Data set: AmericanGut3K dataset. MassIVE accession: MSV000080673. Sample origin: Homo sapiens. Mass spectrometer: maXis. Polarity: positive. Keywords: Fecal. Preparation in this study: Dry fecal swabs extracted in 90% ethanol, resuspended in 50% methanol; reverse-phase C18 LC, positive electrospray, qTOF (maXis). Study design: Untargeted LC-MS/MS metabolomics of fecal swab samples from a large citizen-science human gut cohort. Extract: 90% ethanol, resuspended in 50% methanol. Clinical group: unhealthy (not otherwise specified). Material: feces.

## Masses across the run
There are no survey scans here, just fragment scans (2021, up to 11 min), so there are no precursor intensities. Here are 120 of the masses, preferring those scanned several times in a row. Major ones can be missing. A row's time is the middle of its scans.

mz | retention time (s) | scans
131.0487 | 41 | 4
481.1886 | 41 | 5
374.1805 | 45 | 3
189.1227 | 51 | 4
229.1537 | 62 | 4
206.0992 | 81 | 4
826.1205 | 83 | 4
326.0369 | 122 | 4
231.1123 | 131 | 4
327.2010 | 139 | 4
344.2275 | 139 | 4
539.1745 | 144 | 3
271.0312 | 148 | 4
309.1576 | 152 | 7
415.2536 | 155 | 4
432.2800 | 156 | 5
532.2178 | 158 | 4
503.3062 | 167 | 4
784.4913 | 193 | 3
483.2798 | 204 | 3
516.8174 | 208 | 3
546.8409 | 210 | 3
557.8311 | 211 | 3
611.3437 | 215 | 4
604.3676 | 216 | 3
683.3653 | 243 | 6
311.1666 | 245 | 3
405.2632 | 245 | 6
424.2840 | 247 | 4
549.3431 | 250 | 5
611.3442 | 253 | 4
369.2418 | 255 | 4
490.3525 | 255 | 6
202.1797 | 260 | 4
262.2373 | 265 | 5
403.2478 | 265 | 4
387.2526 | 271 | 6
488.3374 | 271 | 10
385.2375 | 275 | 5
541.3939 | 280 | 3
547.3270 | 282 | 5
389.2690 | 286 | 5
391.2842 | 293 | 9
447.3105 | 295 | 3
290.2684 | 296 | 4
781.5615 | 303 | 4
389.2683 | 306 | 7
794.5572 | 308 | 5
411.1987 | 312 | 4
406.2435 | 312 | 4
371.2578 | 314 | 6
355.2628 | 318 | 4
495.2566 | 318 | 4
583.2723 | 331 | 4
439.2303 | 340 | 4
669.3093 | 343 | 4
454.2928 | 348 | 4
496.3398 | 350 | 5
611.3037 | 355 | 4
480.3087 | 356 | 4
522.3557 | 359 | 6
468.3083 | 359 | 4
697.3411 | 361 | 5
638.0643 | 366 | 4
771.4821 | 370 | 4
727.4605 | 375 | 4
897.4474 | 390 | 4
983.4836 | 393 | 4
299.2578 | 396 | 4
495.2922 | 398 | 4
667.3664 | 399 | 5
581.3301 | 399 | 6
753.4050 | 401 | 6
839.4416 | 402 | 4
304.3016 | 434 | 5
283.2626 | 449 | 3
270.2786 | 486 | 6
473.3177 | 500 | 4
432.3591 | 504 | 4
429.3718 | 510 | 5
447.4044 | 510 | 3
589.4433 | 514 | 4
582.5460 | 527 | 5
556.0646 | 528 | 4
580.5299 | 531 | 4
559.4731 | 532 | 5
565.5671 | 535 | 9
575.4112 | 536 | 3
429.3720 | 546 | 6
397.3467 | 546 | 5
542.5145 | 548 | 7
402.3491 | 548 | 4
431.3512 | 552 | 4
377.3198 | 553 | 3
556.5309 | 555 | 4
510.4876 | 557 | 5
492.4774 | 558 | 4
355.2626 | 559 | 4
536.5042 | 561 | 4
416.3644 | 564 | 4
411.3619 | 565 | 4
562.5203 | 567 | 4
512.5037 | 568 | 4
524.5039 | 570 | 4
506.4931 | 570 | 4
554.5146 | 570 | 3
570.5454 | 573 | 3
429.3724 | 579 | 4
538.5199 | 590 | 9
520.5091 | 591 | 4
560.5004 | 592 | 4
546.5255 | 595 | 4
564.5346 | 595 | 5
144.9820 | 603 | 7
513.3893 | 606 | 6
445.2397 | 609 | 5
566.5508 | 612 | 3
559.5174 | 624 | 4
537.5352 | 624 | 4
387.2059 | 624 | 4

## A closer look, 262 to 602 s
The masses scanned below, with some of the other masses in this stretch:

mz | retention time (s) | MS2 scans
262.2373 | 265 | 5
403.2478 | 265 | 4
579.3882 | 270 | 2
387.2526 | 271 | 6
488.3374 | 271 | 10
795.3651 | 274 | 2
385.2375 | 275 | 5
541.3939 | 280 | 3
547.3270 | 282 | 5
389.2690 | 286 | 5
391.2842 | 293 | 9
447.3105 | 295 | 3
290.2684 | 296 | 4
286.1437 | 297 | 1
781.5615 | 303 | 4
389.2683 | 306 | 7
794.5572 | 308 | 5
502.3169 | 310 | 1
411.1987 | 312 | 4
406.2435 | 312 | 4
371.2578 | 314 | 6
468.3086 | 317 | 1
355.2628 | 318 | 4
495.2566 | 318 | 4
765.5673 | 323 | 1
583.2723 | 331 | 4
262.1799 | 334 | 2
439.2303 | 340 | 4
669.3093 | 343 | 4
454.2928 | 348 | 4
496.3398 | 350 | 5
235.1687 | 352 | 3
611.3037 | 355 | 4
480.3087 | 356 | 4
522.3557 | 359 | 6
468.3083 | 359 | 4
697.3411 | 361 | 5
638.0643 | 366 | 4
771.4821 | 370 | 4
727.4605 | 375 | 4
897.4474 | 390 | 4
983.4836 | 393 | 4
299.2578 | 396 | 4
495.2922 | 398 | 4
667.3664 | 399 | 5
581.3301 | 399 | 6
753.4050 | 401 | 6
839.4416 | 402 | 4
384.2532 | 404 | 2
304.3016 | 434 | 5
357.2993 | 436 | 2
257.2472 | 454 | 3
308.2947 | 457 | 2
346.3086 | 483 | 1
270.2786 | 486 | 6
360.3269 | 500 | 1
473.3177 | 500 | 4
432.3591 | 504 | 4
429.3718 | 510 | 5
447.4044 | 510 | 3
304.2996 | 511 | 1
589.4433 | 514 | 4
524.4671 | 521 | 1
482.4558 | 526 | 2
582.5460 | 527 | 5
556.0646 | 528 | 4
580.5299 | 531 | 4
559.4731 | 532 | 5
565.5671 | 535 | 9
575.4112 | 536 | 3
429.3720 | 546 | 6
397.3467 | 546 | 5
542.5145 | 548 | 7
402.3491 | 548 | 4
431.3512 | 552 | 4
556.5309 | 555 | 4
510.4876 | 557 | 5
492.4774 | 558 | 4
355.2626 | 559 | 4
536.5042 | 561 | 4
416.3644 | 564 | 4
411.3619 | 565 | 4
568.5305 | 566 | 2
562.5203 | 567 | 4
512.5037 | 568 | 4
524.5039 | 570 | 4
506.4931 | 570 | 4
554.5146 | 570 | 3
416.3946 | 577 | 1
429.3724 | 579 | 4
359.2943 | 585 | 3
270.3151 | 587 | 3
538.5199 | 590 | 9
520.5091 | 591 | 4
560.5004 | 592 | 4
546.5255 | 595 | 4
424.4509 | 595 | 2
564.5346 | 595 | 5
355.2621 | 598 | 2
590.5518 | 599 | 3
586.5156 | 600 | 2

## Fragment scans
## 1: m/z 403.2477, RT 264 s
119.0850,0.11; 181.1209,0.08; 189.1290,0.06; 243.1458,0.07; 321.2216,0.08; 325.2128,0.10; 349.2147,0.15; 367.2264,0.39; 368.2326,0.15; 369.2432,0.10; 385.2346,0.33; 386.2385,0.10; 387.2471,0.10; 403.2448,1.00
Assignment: The ion is C24H35O5+.
Annotated peaks:
- 403.2448: precursor
- 385.2346: C24H33O4+ (H2O lost)
- 367.2264: C24H31O3+ (2 H2O lost)
- 349.2147: C24H29O2+ (3 H2O lost)
- 321.2216: C23H29O+
- 181.1209: C11H17O2+
- 119.0850: C9H11+

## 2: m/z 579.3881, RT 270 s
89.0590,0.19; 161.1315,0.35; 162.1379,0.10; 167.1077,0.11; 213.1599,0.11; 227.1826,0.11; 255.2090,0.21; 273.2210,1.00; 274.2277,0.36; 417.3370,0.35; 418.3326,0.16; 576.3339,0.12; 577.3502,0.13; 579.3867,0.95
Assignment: The ion is C33H55O8+.
Ranked candidates:
- Asparagoside B, CC(CCC1(O)OC2CC3C4CCC5CC(O)CCC5(C)C4CCC3(C)C2C1C)COC1OC(CO)C(O)C(O)C1O as [M+H-H2O]+ 0.13
- Timosaponin a1, CC1CCC2(OC1)OC1CC3C4CCC5CC(OC6OC(CO)C(O)C(O)C6O)CCC5(C)C4CCC3(C)C1C2C as [M+H]+ 0.07
- CC(CCC1(O)OC2CC3C4CC=C5CCCCC5(C)C4CCC3(C)C2C1C)COC1OC(CO)C(O)C(O)C1O as [M+H]+ 0.06
- CC1CCC2(OC1)OC1CC3C4CCC5CC(OC(O)C(O)=C(O)C(O)CCO)CCC5(C)C4CCC3(C)C1C2C as [M+H]+ 0.05
- CC1=C(CCC(C)COC2OC(CO)C(O)C(O)C2O)OC2CC3C4CCC5CC(O)CCC5(C)C4CCC3(C)C12 as [M+H]+ (in silico) 0.04
- not listed 0.65
Annotated peaks:
- 579.3867: precursor
- 417.3370: C27H45O3+
- 274.2277: C19H30O+•
- 273.2210: C19H29O+
- 255.2090: C19H27+
- 161.1315: C12H17+

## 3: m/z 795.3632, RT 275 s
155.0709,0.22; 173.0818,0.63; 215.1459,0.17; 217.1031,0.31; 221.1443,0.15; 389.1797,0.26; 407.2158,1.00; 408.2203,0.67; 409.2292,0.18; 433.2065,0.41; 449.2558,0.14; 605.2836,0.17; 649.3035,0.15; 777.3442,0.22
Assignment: Losses from the precursor: C6H10O4 to 649.3035. No formula scored well. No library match.

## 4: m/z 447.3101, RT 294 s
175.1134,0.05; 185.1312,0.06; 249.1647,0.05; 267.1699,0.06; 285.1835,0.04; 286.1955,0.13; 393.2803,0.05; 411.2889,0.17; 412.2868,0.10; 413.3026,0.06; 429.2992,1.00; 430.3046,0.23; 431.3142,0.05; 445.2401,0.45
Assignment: The ion is C27H43O5+.
Annotated peaks:
- 429.2992: C27H41O4+ (H2O lost)
- 411.2889: C27H39O3+ (2 H2O lost)
- 285.1835: C19H25O2+
- 185.1312: C14H17+

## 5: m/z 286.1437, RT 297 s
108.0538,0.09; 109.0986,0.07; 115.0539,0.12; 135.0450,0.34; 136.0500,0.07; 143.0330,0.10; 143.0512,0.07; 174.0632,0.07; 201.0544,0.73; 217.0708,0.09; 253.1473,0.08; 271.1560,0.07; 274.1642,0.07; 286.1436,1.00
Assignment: The ion is C17H20NO3+.
Annotated peaks:
- 286.1436: precursor
- 201.0544: C12H9O3+ (C5H11N lost)
- 115.0539: C9H7+

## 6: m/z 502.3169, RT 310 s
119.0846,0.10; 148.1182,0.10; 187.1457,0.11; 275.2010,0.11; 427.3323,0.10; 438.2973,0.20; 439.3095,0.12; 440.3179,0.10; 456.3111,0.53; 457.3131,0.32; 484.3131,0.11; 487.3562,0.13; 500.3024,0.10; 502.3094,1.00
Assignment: Losses from the precursor: CH2O2 to 456.3111. Low-mass fragments fit 119.0846 C9H11+. No formula scored well. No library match.

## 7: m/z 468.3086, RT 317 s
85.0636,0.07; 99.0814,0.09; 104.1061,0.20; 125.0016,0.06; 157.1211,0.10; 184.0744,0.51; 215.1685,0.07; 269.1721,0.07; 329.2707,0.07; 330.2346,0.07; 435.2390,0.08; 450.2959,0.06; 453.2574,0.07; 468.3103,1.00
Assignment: Losses from the precursor: H2O to 450.2959. Low-mass fragments fit 104.1061 C5H14NO+. Commonly read as 104.1061 (choline), though other structures fit. No formula scored well. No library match.

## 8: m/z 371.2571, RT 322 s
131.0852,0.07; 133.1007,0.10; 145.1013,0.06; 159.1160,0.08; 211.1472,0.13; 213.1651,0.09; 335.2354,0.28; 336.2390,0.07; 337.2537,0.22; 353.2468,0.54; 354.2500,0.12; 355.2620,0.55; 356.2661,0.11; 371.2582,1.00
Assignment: Level 3: related to the [M+H]+ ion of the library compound, CC(CCC(=O)OCC#CCO)C1CCC2C3CCC4CC(=O)CCC4(C)C3CC(O)C12C, with -C4H8O2 (-88.0524 Da). So [M+H]+ of C24H34O3. The formula is firmer than the structure.
Annotated peaks:
- 371.2582: precursor
- 353.2468: C24H33O2+ (H2O lost)
- 335.2354: C24H31O+ (2 H2O lost)
- 211.1472: C16H19+
- 159.1160: C12H15+
- 145.1013: C11H13+
- 133.1007: C10H13+
- 131.0852: C10H11+

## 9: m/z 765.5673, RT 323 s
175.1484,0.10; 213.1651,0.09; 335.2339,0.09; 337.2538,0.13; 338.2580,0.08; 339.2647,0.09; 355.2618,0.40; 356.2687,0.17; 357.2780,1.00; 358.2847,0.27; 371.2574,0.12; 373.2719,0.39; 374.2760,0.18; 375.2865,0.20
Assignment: C48H77O7+; most likely C48H76O7 as [M+H]+. No structure assigned.
Ranked candidates:
- CC(CCC(=O)OC1CCC2(C)C(C1)CC(O)C1C2CCC2(C)C(C(C)CCC(=O)O)CCC12)C1CCC2C3C(=O)CC4CC(O)CCC4(C)C3CCC12C as [M+H]+ 0.26
- CC(CCC(=O)O)C1CCC2C3C(O)CC4CC(OC(=O)CCC(C)C5CCC6C7C(O)CC8CC(O)CCC8(C)C7CC(O)C56C)CCC4(C)C3CCC12C as [M+H-H2O]+ 0.09
- CC(CCC(=O)OC1CCC2(C)C(CCC3C2CC(O)C2(C)C(C(C)CCC(=O)O)CCC32)C1)C1CCC2C3CCC4CC(O)CCC4(C)C3CC(=O)C12C as [M+H]+ 0.04
- CC(CCC(=O)O)C1CCC2C3C(O)CC4CC(OC(=O)CCC(C)C5CCC6C7CCC8CC(O)CCC8(C)C7CC(=O)C56C)CCC4(C)C3CCC12C as [M+H]+ (in silico) 0.03
- not listed 0.58
Annotated peaks:
- 375.2865: C24H39O3+
- 373.2719: C24H37O3+
- 371.2574: C24H35O3+
- 358.2847: C24H38O2+•
- 357.2780: C24H37O2+
- 356.2687: C24H36O2+•
- 355.2618: C24H35O2+
- 175.1484: C13H19+

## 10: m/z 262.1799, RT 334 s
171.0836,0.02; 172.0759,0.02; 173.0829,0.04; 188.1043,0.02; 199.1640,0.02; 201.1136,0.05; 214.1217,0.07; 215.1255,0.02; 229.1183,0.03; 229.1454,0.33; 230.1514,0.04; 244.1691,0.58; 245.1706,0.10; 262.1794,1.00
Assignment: C16H24NO2+; most likely C16H23NO2 as [M+H]+. No structure assigned.
Annotated peaks:
- 262.1794: precursor
- 244.1691: C16H22NO+ (H2O lost)
- 229.1454: C15H19NO+•
- 214.1217: C14H16NO+

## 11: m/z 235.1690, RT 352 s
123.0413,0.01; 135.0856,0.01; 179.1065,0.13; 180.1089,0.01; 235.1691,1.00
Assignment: Best structure, with high confidence: 3,5-Ditert-butyl-4-hydroxybenzaldehyde, CC(C)(C)c1cc(C=O)cc(C(C)(C)C)c1O (C15H22O2, [M+H]+).
Ranked candidates for C15H22O2 [M+H]+:
- 3,5-Ditert-butyl-4-hydroxybenzaldehyde, CC(C)(C)c1cc(C=O)cc(C(C)(C)C)c1O 0.91
- 3,5-Di-tert-butylsalicylaldehyde, CC(C)(C)c1cc(C=O)c(O)c(C(C)(C)C)c1 0.05
- not listed 0.04
Annotated peaks:
- 235.1691: precursor
- 179.1065: C11H15O2+ (*c1cc(C=O)cc(C(C)(C)C)c1O)

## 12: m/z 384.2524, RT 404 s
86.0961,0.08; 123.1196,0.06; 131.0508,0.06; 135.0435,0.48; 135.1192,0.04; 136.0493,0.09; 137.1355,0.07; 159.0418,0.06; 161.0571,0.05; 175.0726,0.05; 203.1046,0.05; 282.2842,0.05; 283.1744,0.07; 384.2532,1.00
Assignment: [M+H]+ of C24H33NO3; a weak lead is guineensine, CC(C)CNC(=O)C=CC=CCCCCCCC=Cc1ccc2c(c1)OCO2 or something close to it.
Ranked candidates for C24H33NO3 [M+H]+:
- guineensine, CC(C)CNC(=O)C=CC=CCCCCCCC=Cc1ccc2c(c1)OCO2 0.26
- not listed 0.74
Annotated peaks:
- 384.2532: precursor
- 135.0435: C8H7O2+
- 86.0961: C5H12N+

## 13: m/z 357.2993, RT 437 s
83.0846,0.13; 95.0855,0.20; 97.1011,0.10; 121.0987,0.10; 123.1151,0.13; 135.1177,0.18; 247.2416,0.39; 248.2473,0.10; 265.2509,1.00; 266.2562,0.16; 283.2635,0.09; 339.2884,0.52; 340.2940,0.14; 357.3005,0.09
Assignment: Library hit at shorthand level: MG 18:1 | C21H40O4 | [M+H]+.
Annotated peaks:
- 357.3005: precursor
- 339.2884: C21H39O3+ (H2O lost)
- 283.2635: C18H35O2+ (C3H6O2 lost)
- 265.2509: C18H33O+ (C3H8O3 lost)
- 247.2416: C18H31+
- 97.1011: C7H13+
- 95.0855: C7H11+
- 83.0846: C6H11+

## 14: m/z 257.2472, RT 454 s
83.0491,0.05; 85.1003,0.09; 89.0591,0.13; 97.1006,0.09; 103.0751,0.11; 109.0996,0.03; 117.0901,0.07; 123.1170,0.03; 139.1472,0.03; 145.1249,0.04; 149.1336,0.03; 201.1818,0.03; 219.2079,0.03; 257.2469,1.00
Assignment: The ion is C16H33O2+. Class: Fatty Acyls.
Annotated peaks:
- 257.2469: precursor
- 139.1472: C10H19+
- 123.1170: C9H15+
- 117.0901: C6H13O2+
- 103.0751: C5H11O2+
- 97.1006: C7H13+
- 85.1003: C6H13+
- 83.0491: C5H7O+

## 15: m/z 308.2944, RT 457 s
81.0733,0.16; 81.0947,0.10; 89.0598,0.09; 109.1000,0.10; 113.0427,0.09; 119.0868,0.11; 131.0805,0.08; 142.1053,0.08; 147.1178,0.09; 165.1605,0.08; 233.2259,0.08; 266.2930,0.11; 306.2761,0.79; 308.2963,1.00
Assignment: Low-mass fragments fit 89.0598 C4H9O2+. No formula scored well. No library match.

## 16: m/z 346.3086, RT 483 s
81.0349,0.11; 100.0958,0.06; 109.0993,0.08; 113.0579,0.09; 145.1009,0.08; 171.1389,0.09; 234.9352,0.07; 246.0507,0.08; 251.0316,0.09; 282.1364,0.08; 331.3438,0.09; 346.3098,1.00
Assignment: Best ion formula, uncertain: C23H40NO+. This scan alone may not settle the call.

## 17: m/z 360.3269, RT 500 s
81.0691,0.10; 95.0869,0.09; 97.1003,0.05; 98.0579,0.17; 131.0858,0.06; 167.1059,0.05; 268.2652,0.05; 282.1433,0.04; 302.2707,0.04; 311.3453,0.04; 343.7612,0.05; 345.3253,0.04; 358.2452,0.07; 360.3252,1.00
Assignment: Low-mass fragments fit 131.0858 C10H11+, 97.1003 C7H13+, 81.0691 C6H9+. No formula scored well. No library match.

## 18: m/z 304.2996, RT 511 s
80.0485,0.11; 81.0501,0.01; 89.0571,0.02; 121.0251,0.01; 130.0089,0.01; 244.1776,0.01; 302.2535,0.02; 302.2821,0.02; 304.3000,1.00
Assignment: The ion is C21H38N+.
Annotated peaks:
- 304.3000: precursor
- 80.0485: C5H6N+

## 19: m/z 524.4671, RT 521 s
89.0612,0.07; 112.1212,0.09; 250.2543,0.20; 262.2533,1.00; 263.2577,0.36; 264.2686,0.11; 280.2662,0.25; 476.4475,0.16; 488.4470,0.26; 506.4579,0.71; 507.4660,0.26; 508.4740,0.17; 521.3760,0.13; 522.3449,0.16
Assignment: C32H62NO4+; most likely C32H61NO4 as [M+H]+. No structure assigned. Class: Fatty Acyls.
Annotated peaks:
- 506.4579: C32H60NO3+ (H2O lost)
- 488.4470: C32H58NO2+ (2 H2O lost)
- 264.2686: C18H34N+
- 262.2533: C18H32N+

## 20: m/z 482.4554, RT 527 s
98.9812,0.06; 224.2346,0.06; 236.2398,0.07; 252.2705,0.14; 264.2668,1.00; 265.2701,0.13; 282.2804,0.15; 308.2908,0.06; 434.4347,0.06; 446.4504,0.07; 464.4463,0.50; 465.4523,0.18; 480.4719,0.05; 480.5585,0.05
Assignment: Cer 18:1;O2/12:0, C30H59NO3, [M+H]+; ceramide by its class-specific fragments.
Annotated peaks:
- 464.4463: C30H58NO2+ (H2O lost)
- 434.4347: C29H56NO+ (CH4O2 lost)
- 264.2668: C18H34N+

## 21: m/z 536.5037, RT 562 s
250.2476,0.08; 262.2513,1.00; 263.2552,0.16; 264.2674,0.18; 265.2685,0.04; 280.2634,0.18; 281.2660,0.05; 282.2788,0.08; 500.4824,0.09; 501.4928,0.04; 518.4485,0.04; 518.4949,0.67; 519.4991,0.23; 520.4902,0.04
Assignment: C34H66NO3+; most likely C34H65NO3 as [M+H]+. No structure assigned. Class: Sphingolipids.
Annotated peaks:
- 500.4824: C34H62NO+ (2 H2O lost)
- 282.2788: C18H36NO+
- 280.2634: C18H34NO+
- 264.2674: C18H34N+
- 262.2513: C18H32N+

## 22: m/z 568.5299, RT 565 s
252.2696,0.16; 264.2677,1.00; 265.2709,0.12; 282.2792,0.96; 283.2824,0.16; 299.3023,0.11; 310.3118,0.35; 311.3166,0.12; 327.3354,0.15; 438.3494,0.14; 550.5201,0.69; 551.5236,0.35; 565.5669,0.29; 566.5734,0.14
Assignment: C35H70NO4+; most likely C35H69NO4 as [M+H]+. No structure assigned.
Annotated peaks:
- 550.5201: C35H68NO3+ (H2O lost)
- 282.2792: C18H36NO+
- 264.2677: C18H34N+

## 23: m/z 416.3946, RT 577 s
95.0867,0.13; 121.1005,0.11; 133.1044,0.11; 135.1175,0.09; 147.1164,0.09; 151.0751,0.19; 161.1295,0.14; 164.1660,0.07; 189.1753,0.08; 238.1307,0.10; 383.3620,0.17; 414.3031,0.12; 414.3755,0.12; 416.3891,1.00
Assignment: Low-mass fragments fit 147.1164 C11H15+, 121.1005 C9H13+. No formula scored well. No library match.

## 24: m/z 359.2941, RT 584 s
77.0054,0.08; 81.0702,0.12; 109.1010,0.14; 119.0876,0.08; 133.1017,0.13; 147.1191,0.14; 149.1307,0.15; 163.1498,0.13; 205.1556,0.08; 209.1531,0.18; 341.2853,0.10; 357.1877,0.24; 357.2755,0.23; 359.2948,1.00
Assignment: The ion is C24H39O2+.

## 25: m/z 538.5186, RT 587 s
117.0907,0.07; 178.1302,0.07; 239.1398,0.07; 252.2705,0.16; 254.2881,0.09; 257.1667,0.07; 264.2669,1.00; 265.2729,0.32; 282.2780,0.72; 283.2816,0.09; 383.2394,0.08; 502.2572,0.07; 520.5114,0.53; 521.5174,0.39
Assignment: Level 3: Cer 18:1;O2/16:0 | C34H67NO3 | [M+H]+.
Annotated peaks:
- 282.2780: C18H36NO+
- 264.2669: C18H34N+
- 117.0907: C6H13O2+

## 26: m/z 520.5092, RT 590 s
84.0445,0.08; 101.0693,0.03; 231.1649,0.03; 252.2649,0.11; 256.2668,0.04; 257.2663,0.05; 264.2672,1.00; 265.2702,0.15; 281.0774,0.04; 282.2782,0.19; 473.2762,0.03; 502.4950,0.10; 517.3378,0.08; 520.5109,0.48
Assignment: Elutes with scan 25, and together they fit one molecule, C34H67NO3, as [M+H]+ there and [M+H-H2O]+ here. The ion is then C34H66NO2+.
Annotated peaks:
- 520.5109: precursor
- 502.4950: C34H64NO+ (H2O lost)
- 282.2782: C18H36NO+
- 264.2672: C18H34N+
- 84.0445: C4H6NO+

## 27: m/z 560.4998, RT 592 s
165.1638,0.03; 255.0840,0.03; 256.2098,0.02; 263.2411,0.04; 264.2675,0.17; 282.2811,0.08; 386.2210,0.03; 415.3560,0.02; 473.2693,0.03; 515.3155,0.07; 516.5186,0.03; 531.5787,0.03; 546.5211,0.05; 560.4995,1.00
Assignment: Elutes with scan 25, and the two masses fit one molecule, C34H67NO3, as [M+H]+ there and [M+Na]+ here. Tentatively the lipid Cer 34:1;O2 (C34H67NO3, [M+Na]+).

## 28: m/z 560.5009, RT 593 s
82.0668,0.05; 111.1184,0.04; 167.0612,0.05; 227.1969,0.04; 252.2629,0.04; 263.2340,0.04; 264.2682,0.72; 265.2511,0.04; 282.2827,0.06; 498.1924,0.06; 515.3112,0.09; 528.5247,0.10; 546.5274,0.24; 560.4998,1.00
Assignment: Elutes with scan 25, and together they fit one molecule, C34H67NO3, as [M+H]+ there and [M+Na]+ here. Tentatively the lipid Cer 34:1;O2 (C34H67NO3, [M+Na]+). This ion alone may not settle the call.
Annotated peaks:
- 560.4998: precursor
- 265.2511: C18H33O+
- 264.2682: C18H34N+
- 263.2340: C16H32NaO+

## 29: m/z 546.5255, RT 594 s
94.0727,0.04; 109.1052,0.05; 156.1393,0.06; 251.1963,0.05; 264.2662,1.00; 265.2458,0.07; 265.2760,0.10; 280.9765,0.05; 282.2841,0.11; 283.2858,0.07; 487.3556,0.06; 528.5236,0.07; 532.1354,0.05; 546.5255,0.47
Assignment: Best ion formula, uncertain: C36H68NO2+.

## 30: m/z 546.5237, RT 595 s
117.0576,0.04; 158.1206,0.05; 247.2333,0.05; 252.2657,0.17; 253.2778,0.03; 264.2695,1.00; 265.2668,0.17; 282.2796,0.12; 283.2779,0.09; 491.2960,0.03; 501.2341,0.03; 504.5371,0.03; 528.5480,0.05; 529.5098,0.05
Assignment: The ion is C36H68NO2+. This scan alone may not settle the call.

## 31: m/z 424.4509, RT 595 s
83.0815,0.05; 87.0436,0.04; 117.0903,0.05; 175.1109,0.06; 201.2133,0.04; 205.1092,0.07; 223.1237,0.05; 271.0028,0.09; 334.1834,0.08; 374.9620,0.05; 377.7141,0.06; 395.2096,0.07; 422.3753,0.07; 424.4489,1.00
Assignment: Best ion formula, uncertain: C28H58NO+. This scan alone may not settle the call.

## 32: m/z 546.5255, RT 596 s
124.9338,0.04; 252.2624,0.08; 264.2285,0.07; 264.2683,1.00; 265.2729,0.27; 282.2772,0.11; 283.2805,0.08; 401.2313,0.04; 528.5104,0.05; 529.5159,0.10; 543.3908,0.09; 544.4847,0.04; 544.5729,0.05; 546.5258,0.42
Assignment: The ion is C36H68NO2+. Class: Sphingolipids. This scan alone may not settle the call.
Annotated peaks:
- 546.5258: precursor
- 528.5104: C36H66NO+ (H2O lost)
- 282.2772: C18H36NO+
- 264.2683: C18H34N+

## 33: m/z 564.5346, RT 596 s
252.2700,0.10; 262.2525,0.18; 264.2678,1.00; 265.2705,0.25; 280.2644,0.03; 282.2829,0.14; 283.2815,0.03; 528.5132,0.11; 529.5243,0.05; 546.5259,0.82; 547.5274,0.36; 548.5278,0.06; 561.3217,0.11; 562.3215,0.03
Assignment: [M+H]+ of Cer 18:1;O2/18:1, C36H69NO3; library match, given at the level the spectrum supports.
Annotated peaks:
- 528.5132: C36H66NO+ (2 H2O lost)
- 264.2678: C18H34N+

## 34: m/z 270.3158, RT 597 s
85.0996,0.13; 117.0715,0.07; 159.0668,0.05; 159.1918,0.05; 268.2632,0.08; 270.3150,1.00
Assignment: Best ion formula, uncertain: C18H40N+.

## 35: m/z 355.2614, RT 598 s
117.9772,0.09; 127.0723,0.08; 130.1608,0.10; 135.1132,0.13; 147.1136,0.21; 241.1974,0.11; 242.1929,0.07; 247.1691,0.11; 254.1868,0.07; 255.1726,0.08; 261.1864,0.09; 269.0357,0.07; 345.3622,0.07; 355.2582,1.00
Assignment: No formula scored well. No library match.

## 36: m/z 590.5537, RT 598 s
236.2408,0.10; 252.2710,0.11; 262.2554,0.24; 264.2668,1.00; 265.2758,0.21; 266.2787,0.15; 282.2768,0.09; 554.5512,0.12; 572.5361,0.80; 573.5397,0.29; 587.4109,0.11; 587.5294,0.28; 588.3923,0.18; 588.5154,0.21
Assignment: Tentatively the lipid Cer 38:3;O2 (C38H71NO3, [M+H]+). This scan alone may not settle the call.
Annotated peaks:
- 572.5361: C38H70NO2+ (H2O lost)
- 264.2668: C18H34N+

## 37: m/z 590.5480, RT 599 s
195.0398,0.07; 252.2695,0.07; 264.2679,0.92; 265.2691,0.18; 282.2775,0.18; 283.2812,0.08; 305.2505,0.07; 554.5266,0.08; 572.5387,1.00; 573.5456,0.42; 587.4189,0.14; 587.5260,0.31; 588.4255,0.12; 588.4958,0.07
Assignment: Cer 18:1;O2/20:2, C38H71NO3, [M+H]+; ceramide by its class-specific fragments.
Annotated peaks:
- 573.5456: C38H71NO2+•
- 572.5387: C38H70NO2+ (H2O lost)
- 554.5266: C38H68NO+ (2 H2O lost)
- 282.2775: C18H36NO+
- 264.2679: C18H34N+

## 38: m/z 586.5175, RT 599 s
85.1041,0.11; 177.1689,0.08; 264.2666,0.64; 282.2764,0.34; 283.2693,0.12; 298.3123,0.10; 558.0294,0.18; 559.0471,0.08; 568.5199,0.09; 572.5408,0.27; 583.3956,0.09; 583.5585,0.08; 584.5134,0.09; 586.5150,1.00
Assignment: Appears at about the same time as scan 33, and the two masses fit one molecule, C36H69NO3, as [M+H]+ there and [M+Na]+ here. So this ion is probably C36H69NNaO3+.

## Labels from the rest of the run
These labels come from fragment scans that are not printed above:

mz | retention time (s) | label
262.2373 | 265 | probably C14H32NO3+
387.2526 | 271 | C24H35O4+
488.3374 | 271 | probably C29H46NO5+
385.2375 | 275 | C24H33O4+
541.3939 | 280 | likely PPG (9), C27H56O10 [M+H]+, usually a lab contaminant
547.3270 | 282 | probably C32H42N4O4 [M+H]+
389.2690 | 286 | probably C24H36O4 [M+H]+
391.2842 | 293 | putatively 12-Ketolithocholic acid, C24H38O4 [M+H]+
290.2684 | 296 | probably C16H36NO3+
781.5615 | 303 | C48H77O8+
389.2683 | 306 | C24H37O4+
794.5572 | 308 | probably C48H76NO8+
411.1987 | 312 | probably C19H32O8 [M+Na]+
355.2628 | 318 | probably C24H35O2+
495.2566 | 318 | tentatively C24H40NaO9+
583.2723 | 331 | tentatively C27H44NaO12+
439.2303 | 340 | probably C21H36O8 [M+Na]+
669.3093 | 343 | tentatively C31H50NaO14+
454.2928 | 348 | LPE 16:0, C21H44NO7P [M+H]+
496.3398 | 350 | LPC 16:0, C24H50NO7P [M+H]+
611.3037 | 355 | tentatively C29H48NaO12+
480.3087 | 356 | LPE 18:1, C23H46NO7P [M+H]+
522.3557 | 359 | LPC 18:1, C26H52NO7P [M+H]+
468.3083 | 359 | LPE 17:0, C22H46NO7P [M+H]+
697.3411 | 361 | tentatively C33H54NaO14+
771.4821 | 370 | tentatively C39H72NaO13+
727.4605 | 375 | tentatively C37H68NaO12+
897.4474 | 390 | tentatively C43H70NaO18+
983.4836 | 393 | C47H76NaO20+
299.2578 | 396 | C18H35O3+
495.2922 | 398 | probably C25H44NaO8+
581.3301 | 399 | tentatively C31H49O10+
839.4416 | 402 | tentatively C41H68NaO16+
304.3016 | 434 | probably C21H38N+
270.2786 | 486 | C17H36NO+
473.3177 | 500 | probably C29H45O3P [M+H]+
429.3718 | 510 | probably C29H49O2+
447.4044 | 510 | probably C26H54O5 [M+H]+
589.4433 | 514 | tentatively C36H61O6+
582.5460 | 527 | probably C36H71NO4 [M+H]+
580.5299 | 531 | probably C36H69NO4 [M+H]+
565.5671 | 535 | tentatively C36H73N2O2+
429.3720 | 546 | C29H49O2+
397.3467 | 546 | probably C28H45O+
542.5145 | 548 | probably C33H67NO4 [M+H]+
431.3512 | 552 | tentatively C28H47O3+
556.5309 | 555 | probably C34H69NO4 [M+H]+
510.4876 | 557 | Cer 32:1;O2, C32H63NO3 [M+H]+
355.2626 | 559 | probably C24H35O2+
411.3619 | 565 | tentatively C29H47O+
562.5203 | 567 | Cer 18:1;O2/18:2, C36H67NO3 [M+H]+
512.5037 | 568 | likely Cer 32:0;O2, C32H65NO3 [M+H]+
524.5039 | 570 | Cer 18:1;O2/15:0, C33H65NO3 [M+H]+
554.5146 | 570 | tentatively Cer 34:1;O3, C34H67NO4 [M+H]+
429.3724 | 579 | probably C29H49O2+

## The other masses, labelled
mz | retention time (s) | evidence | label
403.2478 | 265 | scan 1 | C24H35O5+
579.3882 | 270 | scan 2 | C33H55O8+
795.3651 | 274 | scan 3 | unassigned
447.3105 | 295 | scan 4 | C27H43O5+
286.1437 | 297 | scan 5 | C17H20NO3+
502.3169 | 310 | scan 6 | unassigned
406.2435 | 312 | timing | probably [M+NH4]+ of the molecule that gives 411.1987 (C19H32O8)
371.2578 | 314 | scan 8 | probably C24H34O3 [M+H]+
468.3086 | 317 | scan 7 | unassigned
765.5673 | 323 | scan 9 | probably C48H76O7 [M+H]+
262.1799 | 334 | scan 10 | probably C16H23NO2 [M+H]+
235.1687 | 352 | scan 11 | 3,5-Ditert-butyl-4-hydroxybenzaldehyde, C15H22O2 [M+H]+, usually a lab contaminant
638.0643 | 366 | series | likely an ethoxylated polymer, one of a series 44.026 Da apart in neutral mass
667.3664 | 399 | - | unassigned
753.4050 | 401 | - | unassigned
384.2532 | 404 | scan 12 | tentatively guineensine or an isomer, C24H33NO3 [M+H]+
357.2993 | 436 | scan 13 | putatively MG 18:1, C21H40O4 [M+H]+
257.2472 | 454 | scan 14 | C16H33O2+
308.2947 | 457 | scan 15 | unassigned
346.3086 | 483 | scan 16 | tentatively C23H40NO+
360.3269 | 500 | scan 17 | unassigned
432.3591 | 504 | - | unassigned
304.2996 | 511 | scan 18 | C21H38N+
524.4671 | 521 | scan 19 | probably C32H61NO4 [M+H]+
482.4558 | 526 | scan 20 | Cer 18:1;O2/12:0, C30H59NO3 [M+H]+
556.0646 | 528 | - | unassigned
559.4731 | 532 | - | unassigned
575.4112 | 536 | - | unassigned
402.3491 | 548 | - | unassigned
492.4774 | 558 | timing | probably [M+H-H2O]+ of the molecule that gives 510.4876 (Cer 32:1;O2)
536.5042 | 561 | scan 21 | probably C34H65NO3 [M+H]+
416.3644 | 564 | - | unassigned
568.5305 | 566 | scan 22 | probably C35H69NO4 [M+H]+
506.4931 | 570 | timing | probably [M+H-H2O]+ of the molecule that gives 524.5039 (Cer 18:1;O2/15:0)
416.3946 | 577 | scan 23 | unassigned
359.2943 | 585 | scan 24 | probably C24H39O2+
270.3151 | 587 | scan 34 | tentatively C18H40N+
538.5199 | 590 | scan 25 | Cer 18:1;O2/16:0, C34H67NO3 [M+H]+
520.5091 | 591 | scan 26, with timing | probably [M+H-H2O]+ of the molecule that gives 538.5199 (Cer 18:1;O2/16:0)
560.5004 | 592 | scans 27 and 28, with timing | probably [M+Na]+ of the molecule that gives 538.5199 (Cer 18:1;O2/16:0)
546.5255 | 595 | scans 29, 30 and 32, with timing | probably [M+H-H2O]+ of the molecule that gives 564.5346 (putatively Cer 18:1;O2/18:1)
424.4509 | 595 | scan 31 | tentatively C28H58NO+
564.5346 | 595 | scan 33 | putatively Cer 18:1;O2/18:1, C36H69NO3 [M+H]+
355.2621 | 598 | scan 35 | unassigned
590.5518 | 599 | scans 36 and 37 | Cer 18:1;O2/20:2, C38H71NO3 [M+H]+
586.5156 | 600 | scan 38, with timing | probably [M+Na]+ of the molecule that gives 564.5346 (putatively Cer 18:1;O2/18:1)

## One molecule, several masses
- At 312 s, 2 masses probably come from one molecule, C19H32O8: 411.1987 [M+Na]+ and 406.2435 [M+NH4]+.
- At 557 s, 2 masses probably come from one molecule, Cer 32:1;O2 (C32H63NO3): 510.4876 [M+H]+ and 492.4774 [M+H-H2O]+.
- At 570 s, 2 masses probably come from one molecule, Cer 18:1;O2/15:0 (C33H65NO3): 524.5039 [M+H]+ and 506.4931 [M+H-H2O]+.
- At 590 s, 3 masses probably come from one molecule, Cer 18:1;O2/16:0 (C34H67NO3): 538.5199 [M+H]+, 560.5004 [M+Na]+ and 520.5091 [M+H-H2O]+.
- At 595 s, 3 masses probably come from one molecule, putatively Cer 18:1;O2/18:1 (C36H69NO3): 564.5346 [M+H]+, 586.5156 [M+Na]+ and 546.5255 [M+H-H2O]+.